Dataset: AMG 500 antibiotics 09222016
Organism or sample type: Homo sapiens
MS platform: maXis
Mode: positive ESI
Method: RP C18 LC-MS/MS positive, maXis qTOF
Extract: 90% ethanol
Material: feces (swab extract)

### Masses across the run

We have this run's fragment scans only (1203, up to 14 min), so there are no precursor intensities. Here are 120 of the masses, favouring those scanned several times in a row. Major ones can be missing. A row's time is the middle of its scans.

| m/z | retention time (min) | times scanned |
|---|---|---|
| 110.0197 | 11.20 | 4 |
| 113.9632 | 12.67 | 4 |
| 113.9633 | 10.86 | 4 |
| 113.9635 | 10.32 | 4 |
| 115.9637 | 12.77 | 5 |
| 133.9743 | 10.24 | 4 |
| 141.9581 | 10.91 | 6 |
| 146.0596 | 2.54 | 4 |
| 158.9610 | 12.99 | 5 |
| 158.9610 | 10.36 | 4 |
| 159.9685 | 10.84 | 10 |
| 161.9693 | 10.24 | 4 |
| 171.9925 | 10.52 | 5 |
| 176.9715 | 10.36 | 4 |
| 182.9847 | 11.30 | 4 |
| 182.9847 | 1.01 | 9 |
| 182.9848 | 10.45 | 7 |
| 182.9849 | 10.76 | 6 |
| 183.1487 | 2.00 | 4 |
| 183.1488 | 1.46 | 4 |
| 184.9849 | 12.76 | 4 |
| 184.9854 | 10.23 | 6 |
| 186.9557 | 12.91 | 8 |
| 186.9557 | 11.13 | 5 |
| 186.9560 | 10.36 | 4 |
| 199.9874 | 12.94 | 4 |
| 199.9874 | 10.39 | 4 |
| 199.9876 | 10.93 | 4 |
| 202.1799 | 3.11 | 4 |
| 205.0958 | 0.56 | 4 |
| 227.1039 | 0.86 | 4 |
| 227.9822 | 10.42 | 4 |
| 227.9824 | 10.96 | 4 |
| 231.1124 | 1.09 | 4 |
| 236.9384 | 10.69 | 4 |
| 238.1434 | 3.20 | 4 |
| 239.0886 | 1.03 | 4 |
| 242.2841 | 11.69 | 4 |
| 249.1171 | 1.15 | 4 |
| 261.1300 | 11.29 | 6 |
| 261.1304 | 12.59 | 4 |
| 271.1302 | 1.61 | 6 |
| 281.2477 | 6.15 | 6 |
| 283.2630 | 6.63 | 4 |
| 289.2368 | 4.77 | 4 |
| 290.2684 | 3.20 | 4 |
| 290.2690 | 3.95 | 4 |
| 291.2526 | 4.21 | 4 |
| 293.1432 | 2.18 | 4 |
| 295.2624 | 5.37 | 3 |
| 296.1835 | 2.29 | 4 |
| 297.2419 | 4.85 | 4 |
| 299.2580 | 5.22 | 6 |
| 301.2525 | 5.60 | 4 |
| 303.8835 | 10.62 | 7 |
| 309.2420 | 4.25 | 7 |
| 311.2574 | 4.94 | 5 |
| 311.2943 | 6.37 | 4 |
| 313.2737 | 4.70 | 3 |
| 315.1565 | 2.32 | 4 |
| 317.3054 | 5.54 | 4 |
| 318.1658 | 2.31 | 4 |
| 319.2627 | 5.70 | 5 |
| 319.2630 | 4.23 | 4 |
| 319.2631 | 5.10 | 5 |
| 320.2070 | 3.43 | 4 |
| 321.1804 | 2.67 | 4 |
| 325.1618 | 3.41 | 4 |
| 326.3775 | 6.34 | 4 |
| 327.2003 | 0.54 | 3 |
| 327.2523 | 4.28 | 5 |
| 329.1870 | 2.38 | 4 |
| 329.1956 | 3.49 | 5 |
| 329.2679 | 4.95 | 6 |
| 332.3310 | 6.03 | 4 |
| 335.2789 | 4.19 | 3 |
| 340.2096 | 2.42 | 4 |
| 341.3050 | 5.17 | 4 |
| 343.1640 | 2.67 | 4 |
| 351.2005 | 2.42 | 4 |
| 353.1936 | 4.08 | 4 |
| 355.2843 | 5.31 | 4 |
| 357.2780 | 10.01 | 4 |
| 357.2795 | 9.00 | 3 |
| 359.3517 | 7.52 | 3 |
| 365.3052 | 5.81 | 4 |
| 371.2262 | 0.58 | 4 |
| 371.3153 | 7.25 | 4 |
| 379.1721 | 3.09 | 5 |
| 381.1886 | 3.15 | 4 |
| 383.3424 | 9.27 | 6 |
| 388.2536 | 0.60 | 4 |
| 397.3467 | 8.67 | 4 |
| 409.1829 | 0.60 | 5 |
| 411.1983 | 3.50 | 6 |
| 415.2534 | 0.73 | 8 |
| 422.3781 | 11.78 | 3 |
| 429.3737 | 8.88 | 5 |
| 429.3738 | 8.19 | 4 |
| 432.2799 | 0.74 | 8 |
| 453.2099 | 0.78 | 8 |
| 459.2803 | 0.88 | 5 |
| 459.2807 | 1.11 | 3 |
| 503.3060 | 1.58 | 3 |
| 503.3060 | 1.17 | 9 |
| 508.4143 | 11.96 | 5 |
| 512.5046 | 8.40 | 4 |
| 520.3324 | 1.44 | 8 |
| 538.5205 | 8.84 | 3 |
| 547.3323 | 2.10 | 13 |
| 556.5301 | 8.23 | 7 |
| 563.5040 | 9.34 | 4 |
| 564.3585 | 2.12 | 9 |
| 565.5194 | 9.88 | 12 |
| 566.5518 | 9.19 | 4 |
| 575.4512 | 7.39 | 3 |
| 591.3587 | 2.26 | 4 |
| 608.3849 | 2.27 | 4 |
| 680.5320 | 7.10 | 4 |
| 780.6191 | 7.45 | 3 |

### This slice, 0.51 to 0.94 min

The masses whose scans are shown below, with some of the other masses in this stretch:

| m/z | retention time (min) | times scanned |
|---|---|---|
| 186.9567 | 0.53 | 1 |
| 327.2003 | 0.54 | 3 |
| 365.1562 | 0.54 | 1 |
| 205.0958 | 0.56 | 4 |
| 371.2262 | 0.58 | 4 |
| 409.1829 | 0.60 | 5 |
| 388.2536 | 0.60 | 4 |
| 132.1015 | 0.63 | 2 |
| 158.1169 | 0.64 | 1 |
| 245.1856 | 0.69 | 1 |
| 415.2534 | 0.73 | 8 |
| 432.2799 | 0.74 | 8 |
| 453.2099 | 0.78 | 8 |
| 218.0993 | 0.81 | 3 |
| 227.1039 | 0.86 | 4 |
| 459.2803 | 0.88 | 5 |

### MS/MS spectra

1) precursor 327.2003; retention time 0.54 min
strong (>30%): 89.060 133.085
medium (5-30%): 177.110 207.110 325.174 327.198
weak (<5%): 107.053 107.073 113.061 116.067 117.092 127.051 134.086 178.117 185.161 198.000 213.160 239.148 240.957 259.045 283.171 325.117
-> Tentatively heptaethylene glycol, OCCOCCOCCOCCOCCOCCOCCO (C14H30O8, [M+H]+). This scan alone may not settle the call. Estimated probability 0.54.
Chance of each structure for C14H30O8 [M+H]+:
  heptaethylene glycol, OCCOCCOCCOCCOCCOCCOCCO (0.54)
  other (0.46)
Peak formulas, by exact mass:
  327.198: precursor
  239.148: C10H23O6+ (C4H8O2 lost)
  133.085: C6H13O3+ (C8H18O5 lost)
  89.060: C4H9O2+

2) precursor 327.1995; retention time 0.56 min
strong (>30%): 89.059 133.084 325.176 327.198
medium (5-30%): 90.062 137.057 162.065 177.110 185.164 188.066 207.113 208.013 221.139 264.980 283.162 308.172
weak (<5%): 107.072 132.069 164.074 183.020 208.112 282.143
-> Ion formula probably C14H31O8+. Some main peaks are unassigned, so the spectrum may be mixed.

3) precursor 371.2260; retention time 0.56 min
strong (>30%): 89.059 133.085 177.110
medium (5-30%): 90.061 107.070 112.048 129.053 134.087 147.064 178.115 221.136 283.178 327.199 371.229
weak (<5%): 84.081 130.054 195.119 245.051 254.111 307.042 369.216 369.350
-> Ion formula probably C16H35O9+. This scan alone may not settle the call. Estimated probability 0.83.
Peak formulas, by exact mass:
  371.229: precursor
  327.199: C14H31O8+ (C2H4O lost)
  147.064: C6H11O4+
  133.085: C6H13O3+
  129.053: C6H9O3+
  107.070: C4H11O3+
  89.059: C4H9O2+

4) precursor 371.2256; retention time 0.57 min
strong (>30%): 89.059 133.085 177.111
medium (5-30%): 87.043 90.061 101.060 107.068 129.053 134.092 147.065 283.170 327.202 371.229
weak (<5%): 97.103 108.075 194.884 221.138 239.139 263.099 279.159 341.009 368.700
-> Likely Octaethylene glycol, OCCOCCOCCOCCOCCOCCOCCOCCO (C16H34O9, [M+H]+). Estimated probability 0.88.
Chance of each structure for C16H34O9 [M+H]+:
  Octaethylene glycol, OCCOCCOCCOCCOCCOCCOCCOCCO (0.88)
  other (0.12)
Peak formulas, by exact mass:
  371.229: precursor
  327.202: C14H31O8+ (C2H4O lost)
  177.111: C8H17O4+ (C8H18O5 lost)
  147.065: C6H11O4+
  133.085: C6H13O3+
  129.053: C6H9O3+
  101.060: C5H9O2+
  89.059: C4H9O2+
  87.043: C4H7O2+

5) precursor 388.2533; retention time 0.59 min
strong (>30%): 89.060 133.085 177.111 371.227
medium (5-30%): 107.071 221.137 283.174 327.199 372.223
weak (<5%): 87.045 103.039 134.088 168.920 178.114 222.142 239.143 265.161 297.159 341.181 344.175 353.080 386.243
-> Comes out with scan 4, and the two masses fit one molecule, C16H34O9, as [M+H]+ there and [M+NH4]+ here. Likely Octaethylene glycol, OCCOCCOCCOCCOCCOCCOCCOCCO (C16H34O9, [M+NH4]+). Estimated probability 0.89.
Chance of each structure for C16H34O9 [M+NH4]+:
  Octaethylene glycol, OCCOCCOCCOCCOCCOCCOCCOCCO (0.89)
  other (0.11)
Peak formulas, by exact mass:
  372.223: C15H34NO9+ (CH4 lost)
  371.227: C16H35O9+ (NH3 lost)
  327.199: C14H31O8+ (C2H7NO lost)
  283.174: C12H27O7+ (C4H11NO2 lost)
  177.111: C8H17O4+
  133.085: C6H13O3+
  107.071: C4H11O3+
  103.039: C4H7O3+
  89.060: C4H9O2+

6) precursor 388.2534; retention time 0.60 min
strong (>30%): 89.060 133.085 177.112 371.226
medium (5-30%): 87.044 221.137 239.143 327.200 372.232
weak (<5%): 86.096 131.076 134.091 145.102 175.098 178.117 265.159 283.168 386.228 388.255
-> Appears at about the same time as scan 4, and together they fit one molecule, C16H34O9, as [M+H]+ there and [M+NH4]+ here. Likely Octaethylene glycol, OCCOCCOCCOCCOCCOCCOCCOCCO (C16H34O9, [M+NH4]+). Estimated probability 0.90.
Chance of each structure for C16H34O9 [M+NH4]+:
  Octaethylene glycol, OCCOCCOCCOCCOCCOCCOCCOCCO (0.90)
  other (0.10)
Peak formulas, by exact mass:
  388.255: precursor
  371.226: C16H35O9+ (NH3 lost)
  327.200: C14H31O8+ (C2H7NO lost)
  177.112: C8H17O4+
  133.085: C6H13O3+
  89.060: C4H9O2+
  87.044: C4H7O2+

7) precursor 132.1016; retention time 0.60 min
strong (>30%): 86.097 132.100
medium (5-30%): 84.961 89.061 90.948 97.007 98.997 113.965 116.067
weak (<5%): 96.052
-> Neutral losses: CH2O2 to 86.097. Low-mass fragments fit 86.097 C5H12N+. Often a marker: 86.097 (leucine or isoleucine immonium); isomers are possible. Candidate ion formulas, none certain: C6H14NO2+ 0.44. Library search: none.

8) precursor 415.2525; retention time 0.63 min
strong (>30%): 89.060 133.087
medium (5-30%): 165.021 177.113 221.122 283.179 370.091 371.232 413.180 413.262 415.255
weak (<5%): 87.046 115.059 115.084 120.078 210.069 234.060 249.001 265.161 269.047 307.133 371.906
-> Likely Nonaethylene glycol, OCCOCCOCCOCCOCCOCCOCCOCCOCCO (C18H38O10, [M+H]+). Estimated probability 0.82.
Chance of each structure for C18H38O10 [M+H]+:
  Nonaethylene glycol, OCCOCCOCCOCCOCCOCCOCCOCCOCCO (0.82)
  OCCOCCOCCOCC(COCCO)COCCOCCOCCO (0.03)
  other (0.15)
Peak formulas, by exact mass:
  415.255: precursor
  177.113: C8H17O4+
  89.060: C4H9O2+

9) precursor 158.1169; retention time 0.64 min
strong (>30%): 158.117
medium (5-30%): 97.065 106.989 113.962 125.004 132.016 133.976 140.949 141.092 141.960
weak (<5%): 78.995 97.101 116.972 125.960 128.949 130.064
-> Ion formula probably C8H16NO2+.

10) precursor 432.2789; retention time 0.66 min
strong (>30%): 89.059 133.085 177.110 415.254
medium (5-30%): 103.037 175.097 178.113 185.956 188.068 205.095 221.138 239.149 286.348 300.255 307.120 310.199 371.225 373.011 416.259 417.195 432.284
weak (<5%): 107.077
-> Elutes with scan 8, and the two masses fit one molecule, C18H38O10, as [M+H]+ there and [M+NH4]+ here. Likely Nonaethylene glycol, OCCOCCOCCOCCOCCOCCOCCOCCOCCO (C18H38O10, [M+NH4]+). Estimated probability 0.73.
Chance of each structure for C18H38O10 [M+NH4]+:
  Nonaethylene glycol, OCCOCCOCCOCCOCCOCCOCCOCCOCCO (0.73)
  other (0.27)
Peak formulas, by exact mass:
  415.254: C18H39O10+ (NH3 lost)
  371.225: C16H35O9+ (C2H7NO lost)
  239.149: C10H23O6+ (C8H19NO4 lost)
  221.138: C10H21O5+
  133.085: C6H13O3+
  89.059: C4H9O2+

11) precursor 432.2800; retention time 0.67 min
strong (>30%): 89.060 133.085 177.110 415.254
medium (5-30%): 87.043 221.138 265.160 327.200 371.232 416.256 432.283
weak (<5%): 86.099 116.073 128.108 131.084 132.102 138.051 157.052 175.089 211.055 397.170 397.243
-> Appears at about the same time as scan 8, and the two masses fit one molecule, C18H38O10, as [M+H]+ there and [M+NH4]+ here. Likely Nonaethylene glycol, OCCOCCOCCOCCOCCOCCOCCOCCOCCO (C18H38O10, [M+NH4]+). Estimated probability 0.83.
Chance of each structure for C18H38O10 [M+NH4]+:
  Nonaethylene glycol, OCCOCCOCCOCCOCCOCCOCCOCCOCCO (0.83)
  other (0.17)
Peak formulas, by exact mass:
  432.283: precursor
  415.254: C18H39O10+ (NH3 lost)
  327.200: C14H31O8+ (C4H11NO2 lost)
  221.138: C10H21O5+
  133.085: C6H13O3+
  89.060: C4H9O2+
  87.043: C4H7O2+

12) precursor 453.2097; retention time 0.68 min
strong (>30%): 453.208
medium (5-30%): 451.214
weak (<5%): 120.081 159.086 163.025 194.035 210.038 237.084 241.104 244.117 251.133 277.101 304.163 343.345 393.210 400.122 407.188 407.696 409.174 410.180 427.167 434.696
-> Comes out with scan 8, and the two masses fit one molecule, C18H38O10, as [M+H]+ there and [M+K]+ here. So this ion is probably C18H38KO10+.

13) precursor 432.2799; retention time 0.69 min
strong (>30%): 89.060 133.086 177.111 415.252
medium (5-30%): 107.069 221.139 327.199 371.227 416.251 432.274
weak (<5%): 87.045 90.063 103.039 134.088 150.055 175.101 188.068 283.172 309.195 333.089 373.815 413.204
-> Appears at about the same time as scan 8, and together they fit one molecule, C18H38O10, as [M+H]+ there and [M+NH4]+ here. Likely Nonaethylene glycol, OCCOCCOCCOCCOCCOCCOCCOCCOCCO (C18H38O10, [M+NH4]+). Estimated probability 0.84. Likely class: Organooxygen compounds.
Chance of each structure for C18H38O10 [M+NH4]+:
  Nonaethylene glycol, OCCOCCOCCOCCOCCOCCOCCOCCOCCO (0.84)
  other (0.16)
Peak formulas, by exact mass:
  432.274: precursor
  415.252: C18H39O10+ (NH3 lost)
  371.227: C16H35O9+ (C2H7NO lost)
  327.199: C14H31O8+ (C4H11NO2 lost)
  221.139: C13H19NO2+•
  177.111: C8H17O4+
  133.086: C6H13O3+
  103.039: C4H7O3+
  89.060: C4H9O2+
  87.045: C4H7O2+

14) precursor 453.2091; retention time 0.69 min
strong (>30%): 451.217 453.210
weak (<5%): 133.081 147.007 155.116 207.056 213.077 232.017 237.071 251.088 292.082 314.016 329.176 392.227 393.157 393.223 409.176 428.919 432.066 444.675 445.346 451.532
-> Appears at about the same time as scan 8, and together they fit one molecule, C18H38O10, as [M+H]+ there and [M+K]+ here. The ion is then C18H38KO10+.

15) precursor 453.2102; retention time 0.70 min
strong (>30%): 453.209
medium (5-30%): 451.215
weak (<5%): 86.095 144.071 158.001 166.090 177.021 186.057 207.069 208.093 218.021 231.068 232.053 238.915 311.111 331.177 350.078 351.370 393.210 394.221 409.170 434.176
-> Elutes with scan 8, and together they fit one molecule, C18H38O10, as [M+H]+ there and [M+K]+ here. The ion is then C18H38KO10+.

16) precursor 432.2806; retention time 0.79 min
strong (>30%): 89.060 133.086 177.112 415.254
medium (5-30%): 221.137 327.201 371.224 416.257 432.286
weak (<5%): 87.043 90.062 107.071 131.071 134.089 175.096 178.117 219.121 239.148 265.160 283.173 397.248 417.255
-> Elutes with scan 8, and together they fit one molecule, C18H38O10, as [M+H]+ there and [M+NH4]+ here. Likely Nonaethylene glycol, OCCOCCOCCOCCOCCOCCOCCOCCOCCO (C18H38O10, [M+NH4]+). Estimated probability 0.85.
Chance of each structure for C18H38O10 [M+NH4]+:
  Nonaethylene glycol, OCCOCCOCCOCCOCCOCCOCCOCCOCCO (0.85)
  other (0.15)
Peak formulas, by exact mass:
  415.254: C18H39O10+ (NH3 lost)
  371.224: C16H35O9+ (C2H7NO lost)
  327.201: C14H31O8+ (C4H11NO2 lost)
  239.148: C10H23O6+ (C8H19NO4 lost)
  221.137: C10H21O5+
  177.112: C8H17O4+
  133.086: C6H13O3+
  89.060: C4H9O2+
  87.043: C4H7O2+

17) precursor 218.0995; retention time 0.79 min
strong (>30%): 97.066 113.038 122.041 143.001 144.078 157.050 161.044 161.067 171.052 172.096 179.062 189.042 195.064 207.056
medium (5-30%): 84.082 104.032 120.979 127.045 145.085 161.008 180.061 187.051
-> Low-mass fragments fit 113.038 C9H5+. Formula: undetermined. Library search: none.

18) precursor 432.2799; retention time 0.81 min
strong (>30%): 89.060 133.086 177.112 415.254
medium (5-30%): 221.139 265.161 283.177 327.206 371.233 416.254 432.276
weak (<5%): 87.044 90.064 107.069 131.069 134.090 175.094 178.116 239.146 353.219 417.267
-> Elutes with scan 8, and the two masses fit one molecule, C18H38O10, as [M+H]+ there and [M+NH4]+ here. Likely Nonaethylene glycol, OCCOCCOCCOCCOCCOCCOCCOCCOCCO (C18H38O10, [M+NH4]+). Estimated probability 0.85. Likely class: Organooxygen compounds.
Chance of each structure for C18H38O10 [M+NH4]+:
  Nonaethylene glycol, OCCOCCOCCOCCOCCOCCOCCOCCOCCO (0.85)
  other (0.15)
Peak formulas, by exact mass:
  432.276: precursor
  415.254: C18H39O10+ (NH3 lost)
  221.139: C13H19NO2+•
  177.112: C8H17O4+
  133.086: C6H13O3+
  89.060: C4H9O2+

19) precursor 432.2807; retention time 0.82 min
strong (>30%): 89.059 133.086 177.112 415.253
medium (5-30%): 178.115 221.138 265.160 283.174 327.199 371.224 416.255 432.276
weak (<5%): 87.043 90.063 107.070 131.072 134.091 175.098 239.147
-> Comes out with scan 8, and together they fit one molecule, C18H38O10, as [M+H]+ there and [M+NH4]+ here. Likely Nonaethylene glycol, OCCOCCOCCOCCOCCOCCOCCOCCOCCO (C18H38O10, [M+NH4]+). Estimated probability 0.86.
Chance of each structure for C18H38O10 [M+NH4]+:
  Nonaethylene glycol, OCCOCCOCCOCCOCCOCCOCCOCCOCCO (0.86)
  other (0.14)
Peak formulas, by exact mass:
  432.276: precursor
  415.253: C18H39O10+ (NH3 lost)
  371.224: C16H35O9+ (C2H7NO lost)
  327.199: C14H31O8+ (C4H11NO2 lost)
  283.174: C12H27O7+ (C6H15NO3 lost)
  221.138: C10H21O5+
  177.112: C8H17O4+
  133.086: C6H13O3+
  107.070: C4H11O3+
  89.059: C4H9O2+
  87.043: C4H7O2+

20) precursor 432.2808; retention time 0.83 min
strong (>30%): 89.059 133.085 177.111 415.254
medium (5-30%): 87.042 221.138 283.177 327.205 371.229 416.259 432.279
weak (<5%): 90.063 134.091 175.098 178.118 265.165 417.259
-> This mass peaks at the same time as that of scan 8, and the two masses fit one molecule, C18H38O10, as [M+H]+ there and [M+NH4]+ here. Likely Nonaethylene glycol, OCCOCCOCCOCCOCCOCCOCCOCCOCCO (C18H38O10, [M+NH4]+). Estimated probability 0.86. Likely class: Organooxygen compounds.
Chance of each structure for C18H38O10 [M+NH4]+:
  Nonaethylene glycol, OCCOCCOCCOCCOCCOCCOCCOCCOCCO (0.86)
  other (0.14)
Peak formulas, by exact mass:
  432.279: precursor
  415.254: C18H39O10+ (NH3 lost)
  371.229: C16H35O9+ (C2H7NO lost)
  221.138: C10H21O5+
  177.111: C8H17O4+
  133.085: C6H13O3+
  89.059: C4H9O2+

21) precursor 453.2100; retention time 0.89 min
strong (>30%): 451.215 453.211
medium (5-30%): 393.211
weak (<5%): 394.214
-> This mass peaks at the same time as that of scan 8, and the two masses fit one molecule, C18H38O10, as [M+H]+ there and [M+K]+ here. That would make the ion C18H38KO10+.

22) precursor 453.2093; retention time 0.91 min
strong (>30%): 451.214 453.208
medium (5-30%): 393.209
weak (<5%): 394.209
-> This mass peaks at the same time as that of scan 8, and the two masses fit one molecule, C18H38O10, as [M+H]+ there and [M+K]+ here. The ion is then C18H38KO10+.

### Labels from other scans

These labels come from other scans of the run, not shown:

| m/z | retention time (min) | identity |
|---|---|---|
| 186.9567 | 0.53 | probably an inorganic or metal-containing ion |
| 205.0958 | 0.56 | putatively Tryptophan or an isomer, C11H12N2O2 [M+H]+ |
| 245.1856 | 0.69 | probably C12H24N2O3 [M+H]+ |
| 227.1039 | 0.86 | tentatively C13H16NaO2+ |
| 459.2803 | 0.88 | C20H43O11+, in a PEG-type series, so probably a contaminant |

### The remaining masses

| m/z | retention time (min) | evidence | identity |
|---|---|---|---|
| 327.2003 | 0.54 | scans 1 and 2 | tentatively heptaethylene glycol, C14H30O8 [M+H]+, usually a lab contaminant |
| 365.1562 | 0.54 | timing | probably [M+K]+ of the molecule that gives 327.2003 (tentatively heptaethylene glycol), usually a lab contaminant |
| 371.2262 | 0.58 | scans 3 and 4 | likely Octaethylene glycol, C16H34O9 [M+H]+, usually a lab contaminant |
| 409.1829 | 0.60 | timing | probably [M+K]+ of the molecule that gives 371.2262 (likely Octaethylene glycol), usually a lab contaminant |
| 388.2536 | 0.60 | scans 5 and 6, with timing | probably [M+NH4]+ of the molecule that gives 371.2262 (likely Octaethylene glycol), usually a lab contaminant |
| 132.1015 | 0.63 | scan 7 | unlabelled |
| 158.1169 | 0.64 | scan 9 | tentatively C8H16NO2+ |
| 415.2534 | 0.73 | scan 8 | likely Nonaethylene glycol, C18H38O10 [M+H]+, usually a lab contaminant |
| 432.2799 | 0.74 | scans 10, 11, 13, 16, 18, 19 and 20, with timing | probably [M+NH4]+ of the molecule that gives 415.2534 (likely Nonaethylene glycol), usually a lab contaminant |
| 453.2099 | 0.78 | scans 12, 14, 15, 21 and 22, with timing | probably [M+K]+ of the molecule that gives 415.2534 (likely Nonaethylene glycol), usually a lab contaminant |
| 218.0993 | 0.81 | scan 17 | unlabelled |

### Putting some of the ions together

- At 0.54 min, 2 masses probably come from one molecule, tentatively heptaethylene glycol (C14H30O8), usually a lab contaminant: 327.2003 [M+H]+ and 365.1562 [M+K]+.
- At 0.58 min, 3 masses probably come from one molecule, likely Octaethylene glycol (C16H34O9), usually a lab contaminant: 371.2262 [M+H]+, 388.2536 [M+NH4]+ and 409.1829 [M+K]+.
- At 0.73 min, 3 masses probably come from one molecule, likely Nonaethylene glycol (C18H38O10), usually a lab contaminant: 415.2534 [M+H]+, 432.2799 [M+NH4]+ and 453.2099 [M+K]+.